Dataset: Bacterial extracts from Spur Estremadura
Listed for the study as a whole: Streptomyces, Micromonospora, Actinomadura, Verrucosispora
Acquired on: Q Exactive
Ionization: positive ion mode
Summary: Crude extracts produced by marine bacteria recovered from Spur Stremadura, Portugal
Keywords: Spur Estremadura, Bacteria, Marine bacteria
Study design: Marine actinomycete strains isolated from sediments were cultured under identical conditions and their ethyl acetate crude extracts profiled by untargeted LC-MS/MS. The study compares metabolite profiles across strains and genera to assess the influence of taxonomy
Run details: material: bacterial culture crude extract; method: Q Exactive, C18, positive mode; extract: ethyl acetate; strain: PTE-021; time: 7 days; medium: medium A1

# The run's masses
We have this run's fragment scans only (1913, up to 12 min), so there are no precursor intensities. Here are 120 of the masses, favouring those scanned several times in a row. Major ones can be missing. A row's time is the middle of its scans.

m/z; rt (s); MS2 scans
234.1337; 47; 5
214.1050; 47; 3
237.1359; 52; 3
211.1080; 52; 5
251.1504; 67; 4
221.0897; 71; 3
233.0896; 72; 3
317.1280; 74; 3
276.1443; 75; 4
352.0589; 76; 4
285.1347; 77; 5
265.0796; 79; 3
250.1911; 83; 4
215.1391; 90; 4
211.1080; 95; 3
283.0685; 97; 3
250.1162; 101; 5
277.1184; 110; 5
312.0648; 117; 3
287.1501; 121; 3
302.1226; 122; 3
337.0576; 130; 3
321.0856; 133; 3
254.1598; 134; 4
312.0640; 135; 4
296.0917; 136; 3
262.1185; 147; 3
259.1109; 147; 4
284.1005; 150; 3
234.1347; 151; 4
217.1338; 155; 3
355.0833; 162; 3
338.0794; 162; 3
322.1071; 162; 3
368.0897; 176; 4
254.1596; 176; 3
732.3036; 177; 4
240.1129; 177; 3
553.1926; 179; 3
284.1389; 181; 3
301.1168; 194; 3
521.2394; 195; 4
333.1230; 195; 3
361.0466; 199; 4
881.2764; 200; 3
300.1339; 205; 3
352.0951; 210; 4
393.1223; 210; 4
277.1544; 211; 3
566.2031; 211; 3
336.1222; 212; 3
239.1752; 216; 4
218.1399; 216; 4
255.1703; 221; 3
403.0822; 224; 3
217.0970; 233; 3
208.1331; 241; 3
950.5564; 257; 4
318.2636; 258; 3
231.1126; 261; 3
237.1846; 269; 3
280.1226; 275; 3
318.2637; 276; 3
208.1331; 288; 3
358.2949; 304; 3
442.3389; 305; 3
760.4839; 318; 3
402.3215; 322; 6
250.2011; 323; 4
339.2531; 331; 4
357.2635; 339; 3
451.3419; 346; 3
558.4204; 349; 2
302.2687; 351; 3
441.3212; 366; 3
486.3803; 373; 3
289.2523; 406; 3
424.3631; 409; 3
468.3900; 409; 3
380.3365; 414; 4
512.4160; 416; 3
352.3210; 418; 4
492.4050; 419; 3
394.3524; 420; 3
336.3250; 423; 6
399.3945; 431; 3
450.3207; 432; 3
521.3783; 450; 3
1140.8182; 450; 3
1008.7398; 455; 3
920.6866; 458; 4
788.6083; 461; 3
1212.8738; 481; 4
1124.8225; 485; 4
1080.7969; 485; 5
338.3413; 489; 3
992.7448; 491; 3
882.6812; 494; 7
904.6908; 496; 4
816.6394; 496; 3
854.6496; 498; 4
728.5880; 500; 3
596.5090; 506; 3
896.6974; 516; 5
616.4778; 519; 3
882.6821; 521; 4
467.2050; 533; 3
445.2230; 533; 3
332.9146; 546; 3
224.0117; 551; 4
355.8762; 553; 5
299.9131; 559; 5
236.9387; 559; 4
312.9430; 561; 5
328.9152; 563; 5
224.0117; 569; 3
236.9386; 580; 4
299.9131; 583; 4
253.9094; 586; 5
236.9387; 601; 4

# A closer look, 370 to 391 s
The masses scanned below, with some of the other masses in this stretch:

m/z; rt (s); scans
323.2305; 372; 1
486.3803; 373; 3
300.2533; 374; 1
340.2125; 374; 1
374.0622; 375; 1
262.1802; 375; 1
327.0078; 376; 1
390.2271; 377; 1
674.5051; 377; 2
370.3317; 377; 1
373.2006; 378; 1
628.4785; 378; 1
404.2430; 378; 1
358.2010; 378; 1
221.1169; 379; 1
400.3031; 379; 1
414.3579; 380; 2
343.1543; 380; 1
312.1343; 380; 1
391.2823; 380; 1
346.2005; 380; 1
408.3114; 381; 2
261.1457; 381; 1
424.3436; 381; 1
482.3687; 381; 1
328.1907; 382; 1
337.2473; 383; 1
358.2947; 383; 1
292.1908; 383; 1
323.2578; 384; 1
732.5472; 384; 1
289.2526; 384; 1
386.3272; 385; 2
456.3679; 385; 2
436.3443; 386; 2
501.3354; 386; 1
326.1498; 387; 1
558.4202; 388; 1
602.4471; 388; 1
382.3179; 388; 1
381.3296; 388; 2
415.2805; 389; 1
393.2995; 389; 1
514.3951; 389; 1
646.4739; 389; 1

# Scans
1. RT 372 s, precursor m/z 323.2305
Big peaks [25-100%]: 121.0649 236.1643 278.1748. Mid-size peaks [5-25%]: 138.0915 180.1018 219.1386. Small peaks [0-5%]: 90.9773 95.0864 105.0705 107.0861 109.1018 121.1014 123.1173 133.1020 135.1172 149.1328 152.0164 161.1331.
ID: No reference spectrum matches. Formula: undetermined. Fragments with one fitting formula: 121.0649 C8H9O+.

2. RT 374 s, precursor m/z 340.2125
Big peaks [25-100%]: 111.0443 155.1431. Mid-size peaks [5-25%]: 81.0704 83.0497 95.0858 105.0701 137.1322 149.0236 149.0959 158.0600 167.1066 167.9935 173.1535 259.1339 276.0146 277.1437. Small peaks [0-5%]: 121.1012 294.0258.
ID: Tentative composition C18H30NO5+. Estimated probability 0.65.
Fragment ions: 81.0704 C6H9+ | 83.0497 C5H7O+ | 95.0858 C7H11+ | 105.0701 C8H9+ | 111.0443 C6H7O2+ | 121.1012 C9H13+ | 137.1322 C10H17+ | 149.0236 C8H5O3+ | 149.0959 C10H13O+ | 155.1431 C10H19O+ | 158.0600 C10H8NO+ | 167.1066 C10H15O2+ | 173.1535 C10H21O2+ | 259.1339 C16H19O3+ | 277.1437 C16H21O4+

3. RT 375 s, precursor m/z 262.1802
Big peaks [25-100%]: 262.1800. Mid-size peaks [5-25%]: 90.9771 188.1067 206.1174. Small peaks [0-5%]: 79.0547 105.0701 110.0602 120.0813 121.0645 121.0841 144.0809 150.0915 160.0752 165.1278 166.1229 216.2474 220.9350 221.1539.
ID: Ion formula C16H24NO2+; adduct and structure open. Estimated probability 0.99.
Fragment ions: 79.0547 C6H7+ | 105.0701 C8H9+ | 110.0602 C6H8NO+ | 120.0813 C8H10N+ | 121.0645 C8H9O+ | 144.0809 C10H10N+ | 150.0915 C9H12NO+ | 160.0752 C10H10NO+ | 165.1278 C11H17O+ loss of C5H7NO | 166.1229 C10H16NO+ loss of C6H8O | 188.1067 C12H14NO+ loss of C4H10O | 206.1174 C12H16NO2+ loss of C4H8 | 221.1539 C14H21O2+ loss of C2H3N | 262.1800 precursor

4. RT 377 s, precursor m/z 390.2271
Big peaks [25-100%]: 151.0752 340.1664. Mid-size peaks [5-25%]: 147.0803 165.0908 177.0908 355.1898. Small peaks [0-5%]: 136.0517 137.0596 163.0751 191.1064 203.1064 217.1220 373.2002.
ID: Ion formula C22H32NO5+; adduct and structure open. Estimated probability 1.00.
Fragment ions: 147.0803 C10H11O+ | 151.0752 C9H11O2+ | 163.0751 C10H11O2+ | 165.0908 C10H13O2+ | 177.0908 C11H13O2+ | 191.1064 C12H15O2+ | 340.1664 C21H24O4+• | 355.1898 C22H27O4+ loss of H2O + NH3

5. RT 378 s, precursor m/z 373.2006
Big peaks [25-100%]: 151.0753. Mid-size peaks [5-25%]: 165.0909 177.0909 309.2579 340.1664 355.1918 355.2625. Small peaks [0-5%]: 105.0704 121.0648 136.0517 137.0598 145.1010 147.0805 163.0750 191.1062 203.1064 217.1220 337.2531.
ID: Ion formula C22H29O5+; adduct and structure open. Estimated probability 1.00.
Fragment ions: 145.1010 C11H13+ | 147.0805 C10H11O+ | 151.0753 C9H11O2+ | 163.0750 C10H11O2+ | 165.0909 C10H13O2+ | 177.0909 C11H13O2+ | 340.1664 C21H24O4+• | 355.1918 C22H27O4+ loss of H2O

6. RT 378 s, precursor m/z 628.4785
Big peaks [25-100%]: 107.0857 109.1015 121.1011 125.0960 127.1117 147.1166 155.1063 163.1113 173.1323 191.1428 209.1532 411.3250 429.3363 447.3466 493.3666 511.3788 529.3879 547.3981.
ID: Likely formula C35H62O8 ([M+NH4]+, ion C35H66NO8+). Estimated probability 0.97.
Fragment ions: 107.0857 C8H11+ | 109.1015 C8H13+ | 121.1011 C9H13+ | 125.0960 C8H13O+ | 127.1117 C8H15O+ | 147.1166 C11H15+ | 155.1063 C9H15O2+ | 163.1113 C11H15O+ | 173.1323 C13H17+ | 191.1428 C13H19O+ | 209.1532 C13H21O2+ | 511.3788 C33H51O4+ | 529.3879 C33H53O5+ | 547.3981 C33H55O6+

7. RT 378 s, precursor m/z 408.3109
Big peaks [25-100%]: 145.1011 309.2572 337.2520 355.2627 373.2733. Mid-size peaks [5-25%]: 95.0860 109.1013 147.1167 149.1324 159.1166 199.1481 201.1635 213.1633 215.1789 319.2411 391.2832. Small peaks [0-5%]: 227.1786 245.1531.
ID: C24H38O4, [M+NH4]+: 12-Ketolithocholic acid or an isomer (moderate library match). CC(CCC(=O)O)C1CCC2C3CCC4CC(O)CCC4(C)C3CC(=O)C12C. Belongs to Steroids and steroid derivatives.
Fragment ions: 95.0860 C7H11+ | 109.1013 C8H13+ | 145.1011 C11H13+ | 147.1167 C11H15+ | 149.1324 C11H17+ | 159.1166 C12H15+ | 199.1481 C15H19+ | 201.1635 C15H21+ | 213.1633 C16H21+ | 215.1789 C16H23+ | 309.2572 C23H33+ | 337.2520 C24H33O+ | 355.2627 C24H35O2+ loss of 2 H2O + NH3 | 373.2733 C24H37O3+ loss of H2O + NH3 | 391.2832 C24H39O4+ loss of NH3

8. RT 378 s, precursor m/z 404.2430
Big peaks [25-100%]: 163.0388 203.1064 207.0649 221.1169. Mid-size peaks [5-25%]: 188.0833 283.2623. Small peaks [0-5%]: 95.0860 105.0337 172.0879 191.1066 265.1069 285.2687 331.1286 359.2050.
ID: Tentative composition C23H34NO5+. Estimated probability 0.58.
Fragment ions: 163.0388 C9H7O3+ | 203.1064 C13H15O2+ | 207.0649 C11H11O4+ | 221.1169 C13H17O3+

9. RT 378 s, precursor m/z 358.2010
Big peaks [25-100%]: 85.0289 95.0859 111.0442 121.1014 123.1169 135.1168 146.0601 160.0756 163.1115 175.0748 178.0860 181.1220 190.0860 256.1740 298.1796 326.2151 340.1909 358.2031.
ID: Tentative composition C21H28NO4+. Estimated probability 0.79.
Fragment ions: 85.0289 C4H5O2+ | 95.0859 C7H11+ | 111.0442 C6H7O2+ | 121.1014 C9H13+ | 123.1169 C9H15+ | 135.1168 C10H15+ | 146.0601 C9H8NO+ | 160.0756 C10H10NO+ | 163.1115 C11H15O+ | 175.0748 C11H11O2+ | 178.0860 C10H12NO2+ | 181.1220 C11H17O2+ | 190.0860 C11H12NO2+ | 298.1796 C19H24NO2+ loss of C2H4O2 | 340.1909 C21H26NO3+ loss of H2O | 358.2031 precursor

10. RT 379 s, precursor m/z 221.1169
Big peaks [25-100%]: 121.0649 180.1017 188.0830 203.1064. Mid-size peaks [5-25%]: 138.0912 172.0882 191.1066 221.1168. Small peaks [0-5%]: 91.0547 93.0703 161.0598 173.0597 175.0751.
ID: Ion formula C13H17O3+; adduct and structure open. Estimated probability 0.99.
Fragment ions: 121.0649 C8H9O+ | 172.0882 C12H12O+• | 188.0830 C12H12O2+• | 191.1066 C12H15O2+ loss of CH2O | 203.1064 C13H15O2+ loss of H2O | 221.1168 precursor

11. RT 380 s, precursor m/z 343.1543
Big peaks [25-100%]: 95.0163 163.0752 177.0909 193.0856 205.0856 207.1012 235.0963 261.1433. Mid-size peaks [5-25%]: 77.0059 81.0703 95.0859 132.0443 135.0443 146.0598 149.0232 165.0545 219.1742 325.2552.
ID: Ion formula C20H23O5+; adduct and structure open. Estimated probability 0.92.
Fragment ions: 81.0703 C6H9+ | 95.0859 C7H11+ | 135.0443 C8H7O2+ | 149.0232 C8H5O3+ | 163.0752 C10H11O2+ | 165.0545 C9H9O3+ | 177.0909 C11H13O2+ | 193.0856 C11H13O3+ | 205.0856 C12H13O3+ | 207.1012 C12H15O3+ | 235.0963 C13H15O4+

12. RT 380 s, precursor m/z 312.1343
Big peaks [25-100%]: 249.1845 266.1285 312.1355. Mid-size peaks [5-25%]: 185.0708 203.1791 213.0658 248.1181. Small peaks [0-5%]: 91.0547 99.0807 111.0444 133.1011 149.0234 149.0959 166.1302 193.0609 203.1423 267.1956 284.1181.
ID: Likely formula C17H17N3O3 ([M+H]+, ion C17H18N3O3+). Estimated probability 0.95.
Fragment ions: 133.1011 C10H13+ | 185.0708 C11H9N2O+ | 213.0658 C12H9N2O2+ loss of C5H9NO | 248.1181 C16H14N3+ loss of CH2O2 + H2O | 266.1285 C16H16N3O+ loss of CH2O2 | 312.1355 precursor
Candidates for C17H17N3O3 [M+H]+, with the chance of each: CC(C)C(NC(=O)c1cc2c(cn1)[nH]c1ccccc12)C(=O)O 0.31 | CC(C)C(NC(=O)c1nccc2c1[nH]c1ccccc12)C(=O)O (in silico) 0.09 | other 0.60

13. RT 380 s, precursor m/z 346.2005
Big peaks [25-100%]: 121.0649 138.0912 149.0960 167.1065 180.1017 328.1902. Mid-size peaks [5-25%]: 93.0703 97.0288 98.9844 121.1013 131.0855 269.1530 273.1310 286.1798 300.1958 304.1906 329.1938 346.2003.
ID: Ion formula C20H28NO4+; adduct and structure open. Estimated probability 0.94.
Fragment ions: 93.0703 C7H9+ | 97.0288 C5H5O2+ | 121.0649 C8H9O+ | 121.1013 C9H13+ | 131.0855 C10H11+ | 138.0912 C8H12NO+ | 149.0960 C10H13O+ | 167.1065 C10H15O2+ | 180.1017 C10H14NO2+ | 269.1530 C18H21O2+ loss of C2H7NO2 | 286.1798 C18H24NO2+ loss of C2H4O2 | 300.1958 C19H26NO2+ loss of CH2O2 | 304.1906 C18H26NO3+ loss of C2H2O | 328.1902 C20H26NO3+ loss of H2O | 346.2003 precursor

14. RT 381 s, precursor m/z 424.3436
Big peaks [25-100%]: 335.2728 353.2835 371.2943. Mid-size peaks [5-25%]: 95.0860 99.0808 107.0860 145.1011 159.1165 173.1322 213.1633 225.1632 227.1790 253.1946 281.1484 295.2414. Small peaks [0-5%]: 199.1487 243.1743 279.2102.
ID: Level 3: related to the [M+NH4]+ ion of trihydroxycholestanoic acid, CC(CCCC(C)C1CCC2C3C(O)CC4CC(O)CCC4(C)C3CC(O)C12C)C(=O)O, with -C2H4O (-44.0262 Da). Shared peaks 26, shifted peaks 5. Likely C25H42O4, observed as [M+NH4]+. The formula is firmer than the structure.
Fragment ions: 95.0860 C7H11+ | 107.0860 C8H11+ | 145.1011 C11H13+ | 159.1165 C12H15+ | 173.1322 C13H17+ | 199.1487 C15H19+ | 213.1633 C16H21+ | 225.1632 C17H21+ | 227.1790 C17H23+ | 335.2728 C25H35+ | 353.2835 C25H37O+ | 371.2943 C25H39O2+ loss of 2 H2O + NH3

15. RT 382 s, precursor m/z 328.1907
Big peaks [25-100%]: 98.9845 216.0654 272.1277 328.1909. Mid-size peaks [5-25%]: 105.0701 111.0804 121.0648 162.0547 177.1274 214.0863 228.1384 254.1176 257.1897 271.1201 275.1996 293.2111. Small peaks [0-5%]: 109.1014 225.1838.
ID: Ion formula C20H26NO3+; adduct and structure open. Estimated probability 1.00.
Fragment ions: 105.0701 C8H9+ | 109.1014 C8H13+ | 111.0804 C7H11O+ | 121.0648 C8H9O+ | 162.0547 C9H8NO2+ | 177.1274 C12H17O+ | 214.0863 C13H12NO2+ | 216.0654 C12H10NO3+ | 228.1384 C15H18NO+ | 254.1176 C16H16NO2+ loss of C4H10O | 257.1897 C18H25O+ loss of C2HNO2 | 272.1277 C16H18NO3+ loss of C4H8 | 328.1909 precursor

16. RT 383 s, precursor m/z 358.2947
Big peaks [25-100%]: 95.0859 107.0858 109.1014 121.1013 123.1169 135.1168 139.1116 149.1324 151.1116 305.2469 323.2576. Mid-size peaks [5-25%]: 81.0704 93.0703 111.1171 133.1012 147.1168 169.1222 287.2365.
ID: Likely formula C20H36O4 ([M+NH4]+, ion C20H40NO4+). Estimated probability 0.92.
Fragment ions: 81.0704 C6H9+ | 93.0703 C7H9+ | 95.0859 C7H11+ | 107.0858 C8H11+ | 109.1014 C8H13+ | 111.1171 C8H15+ | 121.1013 C9H13+ | 123.1169 C9H15+ | 133.1012 C10H13+ | 135.1168 C10H15+ | 139.1116 C9H15O+ | 147.1168 C11H15+ | 149.1324 C11H17+ | 151.1116 C10H15O+ | 169.1222 C10H17O2+ | 287.2365 C20H31O+ | 305.2469 C20H33O2+ loss of 2 H2O + NH3 | 323.2576 C20H35O3+ loss of H2O + NH3

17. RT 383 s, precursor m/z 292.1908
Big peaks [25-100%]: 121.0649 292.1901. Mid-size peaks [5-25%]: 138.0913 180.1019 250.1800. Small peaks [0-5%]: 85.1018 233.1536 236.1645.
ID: Ion formula C17H26NO3+; adduct and structure open. Estimated probability 0.99.
Fragment ions: 121.0649 C8H9O+ | 138.0913 C8H12NO+ | 180.1019 C10H14NO2+ | 250.1800 C15H24NO2+ loss of C2H2O | 292.1901 precursor

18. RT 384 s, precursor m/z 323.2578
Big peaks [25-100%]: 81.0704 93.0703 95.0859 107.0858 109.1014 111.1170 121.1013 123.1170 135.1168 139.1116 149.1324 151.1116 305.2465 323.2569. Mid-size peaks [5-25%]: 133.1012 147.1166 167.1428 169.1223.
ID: Appears at about the same time as scan 16, and together they fit one molecule, C20H36O4, as [M+NH4]+ there and [M+H-H2O]+ here. So this ion is probably C20H35O3+.
Fragment ions: 81.0704 C6H9+ | 93.0703 C7H9+ | 95.0859 C7H11+ | 107.0858 C8H11+ | 109.1014 C8H13+ | 111.1170 C8H15+ | 121.1013 C9H13+ | 123.1170 C9H15+ | 133.1012 C10H13+ | 135.1168 C10H15+ | 139.1116 C9H15O+ | 147.1166 C11H15+ | 149.1324 C11H17+ | 151.1116 C10H15O+ | 305.2465 C20H33O2+ loss of H2O | 323.2569 precursor

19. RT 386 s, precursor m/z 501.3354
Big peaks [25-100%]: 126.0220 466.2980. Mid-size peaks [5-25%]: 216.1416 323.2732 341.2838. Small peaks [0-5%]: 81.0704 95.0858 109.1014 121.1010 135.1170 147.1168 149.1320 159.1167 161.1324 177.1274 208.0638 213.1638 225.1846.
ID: [M+NH4]+ of C26H45NO5S: Taurolithocholic acid, CC(CCC(=O)NCCS(=O)(=O)O)C1CCC2C3CCC4CC(O)CCC4(C)C3CCC12C, or an isomer much like it. Estimated probability 0.93. Class: Steroids and steroid derivatives.
Fragment ions: 95.0858 C7H11+ | 121.1010 C9H13+ | 126.0220 C2H8NO3S+ | 135.1170 C10H15+ | 149.1320 C11H17+ | 216.1416 C11H22NOS+ | 323.2732 C24H35+ | 341.2838 C24H37O+ | 466.2980 C26H44NO4S+ loss of H2O + NH3
Candidates for C26H45NO5S [M+NH4]+, with the chance of each: Taurolithocholic acid, CC(CCC(=O)NCCS(=O)(=O)O)C1CCC2C3CCC4CC(O)CCC4(C)C3CCC12C 0.42 | CC(CCC(=O)NCCS(=O)(=O)O)C1CCC2C3CCC4CC(O)CCC4(C)C3CC(C)C12 0.03 | other 0.55

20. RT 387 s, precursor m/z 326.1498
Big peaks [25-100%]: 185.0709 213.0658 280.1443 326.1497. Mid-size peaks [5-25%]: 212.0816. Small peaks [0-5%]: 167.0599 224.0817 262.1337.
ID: Likely formula C18H19N3O3 ([M+H]+, ion C18H20N3O3+). Estimated probability 1.00.
Fragment ions: 185.0709 C11H9N2O+ | 212.0816 C12H10N3O+ | 213.0658 C12H9N2O2+ | 262.1337 C17H16N3+ loss of CH2O2 + H2O | 280.1443 C17H18N3O+ loss of CH2O2 | 326.1497 precursor
Candidates for C18H19N3O3 [M+H]+, with the chance of each: CCC(C)C(NC(=O)c1cc2c(cn1)[nH]c1ccccc12)C(=O)O 0.05 | CC(C)CC(NC(=O)c1nccc2c1[nH]c1ccccc12)C(=O)O (in silico) 0.04 | CC(C)CC(NC(=O)c1cc2c(cn1)[nH]c1ccccc12)C(=O)O 0.03 | other 0.88

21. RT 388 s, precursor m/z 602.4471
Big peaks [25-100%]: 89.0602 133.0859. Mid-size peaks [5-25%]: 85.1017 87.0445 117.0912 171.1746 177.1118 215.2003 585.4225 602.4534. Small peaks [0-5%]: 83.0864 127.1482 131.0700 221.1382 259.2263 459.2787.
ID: Level 3: related to the [M+NH4]+ ion of Polidocanol, CCCCCCCCCCCCOCCOCCOCCOCCOCCOCCOCCOCCOCCO, with +O -CH2 (+1.9793 Da). 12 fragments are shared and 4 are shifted. So [M+NH4]+ of C29H60O11. The formula is firmer than the structure.
Fragment ions: 83.0864 C6H11+ | 85.1017 C6H13+ | 87.0445 C4H7O2+ | 89.0602 C4H9O2+ | 117.0912 C6H13O2+ | 127.1482 C9H19+ | 131.0700 C6H11O3+ | 133.0859 C6H13O3+ | 171.1746 C11H23O+ | 177.1118 C8H17O4+ | 215.2003 C13H27O2+ | 221.1382 C10H21O5+ | 259.2263 C15H31O3+ | 585.4225 C29H61O11+ loss of NH3 | 602.4534 precursor

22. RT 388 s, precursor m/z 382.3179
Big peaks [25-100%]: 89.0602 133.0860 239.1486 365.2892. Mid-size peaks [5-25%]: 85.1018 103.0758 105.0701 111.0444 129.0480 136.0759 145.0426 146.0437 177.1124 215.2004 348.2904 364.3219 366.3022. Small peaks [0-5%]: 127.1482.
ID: Likely formula C19H40O6 ([M+NH4]+, ion C19H44NO6+). Estimated probability 0.95. Class: Organooxygen compounds.
Fragment ions: 85.1018 C6H13+ | 89.0602 C4H9O2+ | 103.0758 C5H11O2+ | 105.0701 C8H9+ | 111.0444 C6H7O2+ | 127.1482 C9H19+ | 133.0860 C6H13O3+ | 177.1124 C8H17O4+ | 239.1486 C10H23O6+ | 365.2892 C19H41O6+ loss of NH3

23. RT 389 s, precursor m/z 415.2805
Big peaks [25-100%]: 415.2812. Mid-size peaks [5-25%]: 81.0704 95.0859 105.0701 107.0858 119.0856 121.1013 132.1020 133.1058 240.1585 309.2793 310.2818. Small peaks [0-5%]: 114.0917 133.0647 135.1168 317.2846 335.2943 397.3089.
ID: Ion formula C24H40NaO4+; adduct and structure open. Estimated probability 0.96. Class: Steroids and steroid derivatives. Another ion of the same compound would help confirm this.
Fragment ions: 81.0704 C6H9+ | 95.0859 C7H11+ | 105.0701 C8H9+ | 107.0858 C8H11+ | 119.0856 C9H11+ | 121.1013 C9H13+ | 133.0647 C9H9O+ | 135.1168 C10H15+ | 309.2793 C20H37O2+ | 317.2846 C22H37O+ loss of C2H3NaO3 | 335.2943 C22H39O2+ loss of C2HNaO2 | 415.2812 precursor

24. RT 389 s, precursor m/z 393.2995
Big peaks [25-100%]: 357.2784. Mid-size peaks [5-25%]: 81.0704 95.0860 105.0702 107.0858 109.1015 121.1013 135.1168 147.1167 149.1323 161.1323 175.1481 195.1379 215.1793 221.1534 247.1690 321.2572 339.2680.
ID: [M+H]+ of C24H40O4; probably Deoxycholic acid, CC(CCC(=O)O)C1CCC2C3CCC4CC(O)CCC4(C)C3CC(O)C12C or a near isomer. Estimated probability 0.70. Class: Steroids and steroid derivatives.
Fragment ions: 81.0704 C6H9+ | 95.0860 C7H11+ | 105.0702 C8H9+ | 107.0858 C8H11+ | 109.1015 C8H13+ | 121.1013 C9H13+ | 135.1168 C10H15+ | 147.1167 C11H15+ | 149.1323 C11H17+ | 161.1323 C12H17+ | 175.1481 C13H19+ | 195.1379 C12H19O2+ | 215.1793 C16H23+ | 221.1534 C14H21O2+ | 247.1690 C16H23O2+ | 321.2572 C24H33+ | 339.2680 C24H35O+ loss of 3 H2O | 357.2784 C24H37O2+ loss of 2 H2O
Candidates for C24H40O4 [M+H]+, with the chance of each: Deoxycholic acid, CC(CCC(=O)O)C1CCC2C3CCC4CC(O)CCC4(C)C3CC(O)C12C 0.38 | Hyodeoxycholic acid, CC(CCC(=O)O)C1CCC2C3CC(O)C4CC(O)CCC4(C)C3CCC12C 0.11 | ChenoDeoxyCholic acid, CC(CCC(=O)O)C1CCC2C3C(O)CC4CC(O)CCC4(C)C3CCC12C 0.11 | CC(CCC(=O)O)C1CCC2C3CCC4CC(O)CCC4(C)C3C(O)CC12C 0.04 | other 0.36

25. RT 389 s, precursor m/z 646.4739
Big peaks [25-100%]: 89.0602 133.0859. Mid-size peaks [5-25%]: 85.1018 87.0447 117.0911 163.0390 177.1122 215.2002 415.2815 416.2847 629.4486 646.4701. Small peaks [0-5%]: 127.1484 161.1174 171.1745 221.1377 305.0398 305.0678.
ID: Likely formula C31H64O12 ([M+NH4]+, ion C31H68NO12+). Estimated probability 0.94. Class: Organooxygen compounds.
Fragment ions: 85.1018 C6H13+ | 87.0447 C4H7O2+ | 89.0602 C4H9O2+ | 117.0911 C6H13O2+ | 133.0859 C6H13O3+ | 163.0390 C9H7O3+ | 177.1122 C8H17O4+ | 215.2002 C13H27O2+ | 221.1377 C10H21O5+ | 629.4486 C31H65O12+ loss of NH3 | 646.4701 precursor
Candidates for C31H64O12 [M+NH4]+, with the chance of each: CCCCCCCCCOCCOCCOCCOCCOCCOCCOCCOCCOCCOCCOCCO 0.45 | other 0.55

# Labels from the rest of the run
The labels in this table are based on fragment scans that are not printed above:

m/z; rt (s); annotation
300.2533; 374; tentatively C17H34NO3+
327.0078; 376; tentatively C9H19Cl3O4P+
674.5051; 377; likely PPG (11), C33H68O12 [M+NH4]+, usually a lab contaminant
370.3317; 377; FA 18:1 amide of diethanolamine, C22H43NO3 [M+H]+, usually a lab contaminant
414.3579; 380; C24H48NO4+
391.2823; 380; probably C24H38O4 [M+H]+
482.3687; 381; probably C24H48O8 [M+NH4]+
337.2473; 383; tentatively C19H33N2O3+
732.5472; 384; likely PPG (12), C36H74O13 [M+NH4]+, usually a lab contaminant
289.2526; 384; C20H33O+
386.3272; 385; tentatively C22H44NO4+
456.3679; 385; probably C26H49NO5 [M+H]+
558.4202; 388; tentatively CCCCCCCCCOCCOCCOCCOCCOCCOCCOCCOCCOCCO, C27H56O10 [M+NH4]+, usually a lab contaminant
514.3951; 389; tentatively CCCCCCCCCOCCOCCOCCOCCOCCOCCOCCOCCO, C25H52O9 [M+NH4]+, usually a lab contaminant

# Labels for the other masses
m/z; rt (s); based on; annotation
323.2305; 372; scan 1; not assigned
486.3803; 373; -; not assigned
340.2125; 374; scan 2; tentatively C18H30NO5+
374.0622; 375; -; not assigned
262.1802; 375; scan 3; C16H24NO2+
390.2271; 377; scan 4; C22H32NO5+
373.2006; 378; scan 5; C22H29O5+
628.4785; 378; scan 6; probably C35H62O8 [M+NH4]+
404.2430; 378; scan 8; tentatively C23H34NO5+
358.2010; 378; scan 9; tentatively C21H28NO4+
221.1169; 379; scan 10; C13H17O3+
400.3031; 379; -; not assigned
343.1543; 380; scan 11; C20H23O5+
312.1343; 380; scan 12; probably C17H17N3O3 [M+H]+
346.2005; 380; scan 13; C20H28NO4+
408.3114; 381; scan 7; tentatively 12-Ketolithocholic acid or an isomer, C24H38O4 [M+NH4]+
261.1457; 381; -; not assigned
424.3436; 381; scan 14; probably C25H42O4 [M+NH4]+
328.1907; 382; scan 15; C20H26NO3+
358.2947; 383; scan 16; probably C20H36O4 [M+NH4]+
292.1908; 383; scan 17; C17H26NO3+
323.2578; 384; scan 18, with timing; probably [M+H-H2O]+ of the molecule that gives 358.2947 (C20H36O4)
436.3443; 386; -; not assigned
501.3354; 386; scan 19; Taurolithocholic acid or an isomer, C26H45NO5S [M+NH4]+
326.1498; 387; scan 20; probably C18H19N3O3 [M+H]+
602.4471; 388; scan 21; probably C29H60O11 [M+NH4]+
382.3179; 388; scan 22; probably C19H40O6 [M+NH4]+
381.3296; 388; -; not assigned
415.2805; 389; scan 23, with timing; probably [M+Na]+ of the molecule that gives 393.2995 (likely Deoxycholic acid or an isomer)
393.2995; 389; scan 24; likely Deoxycholic acid or an isomer, C24H40O4 [M+H]+
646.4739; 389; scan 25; probably C31H64O12 [M+NH4]+

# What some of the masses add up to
- At 383 s, 2 masses probably come from one molecule, C20H36O4: 358.2947 [M+NH4]+ and 323.2578 [M+H-H2O]+.
- At 389 s, 2 masses probably come from one molecule, likely Deoxycholic acid or an isomer (C24H40O4): 393.2995 [M+H]+ and 415.2805 [M+Na]+.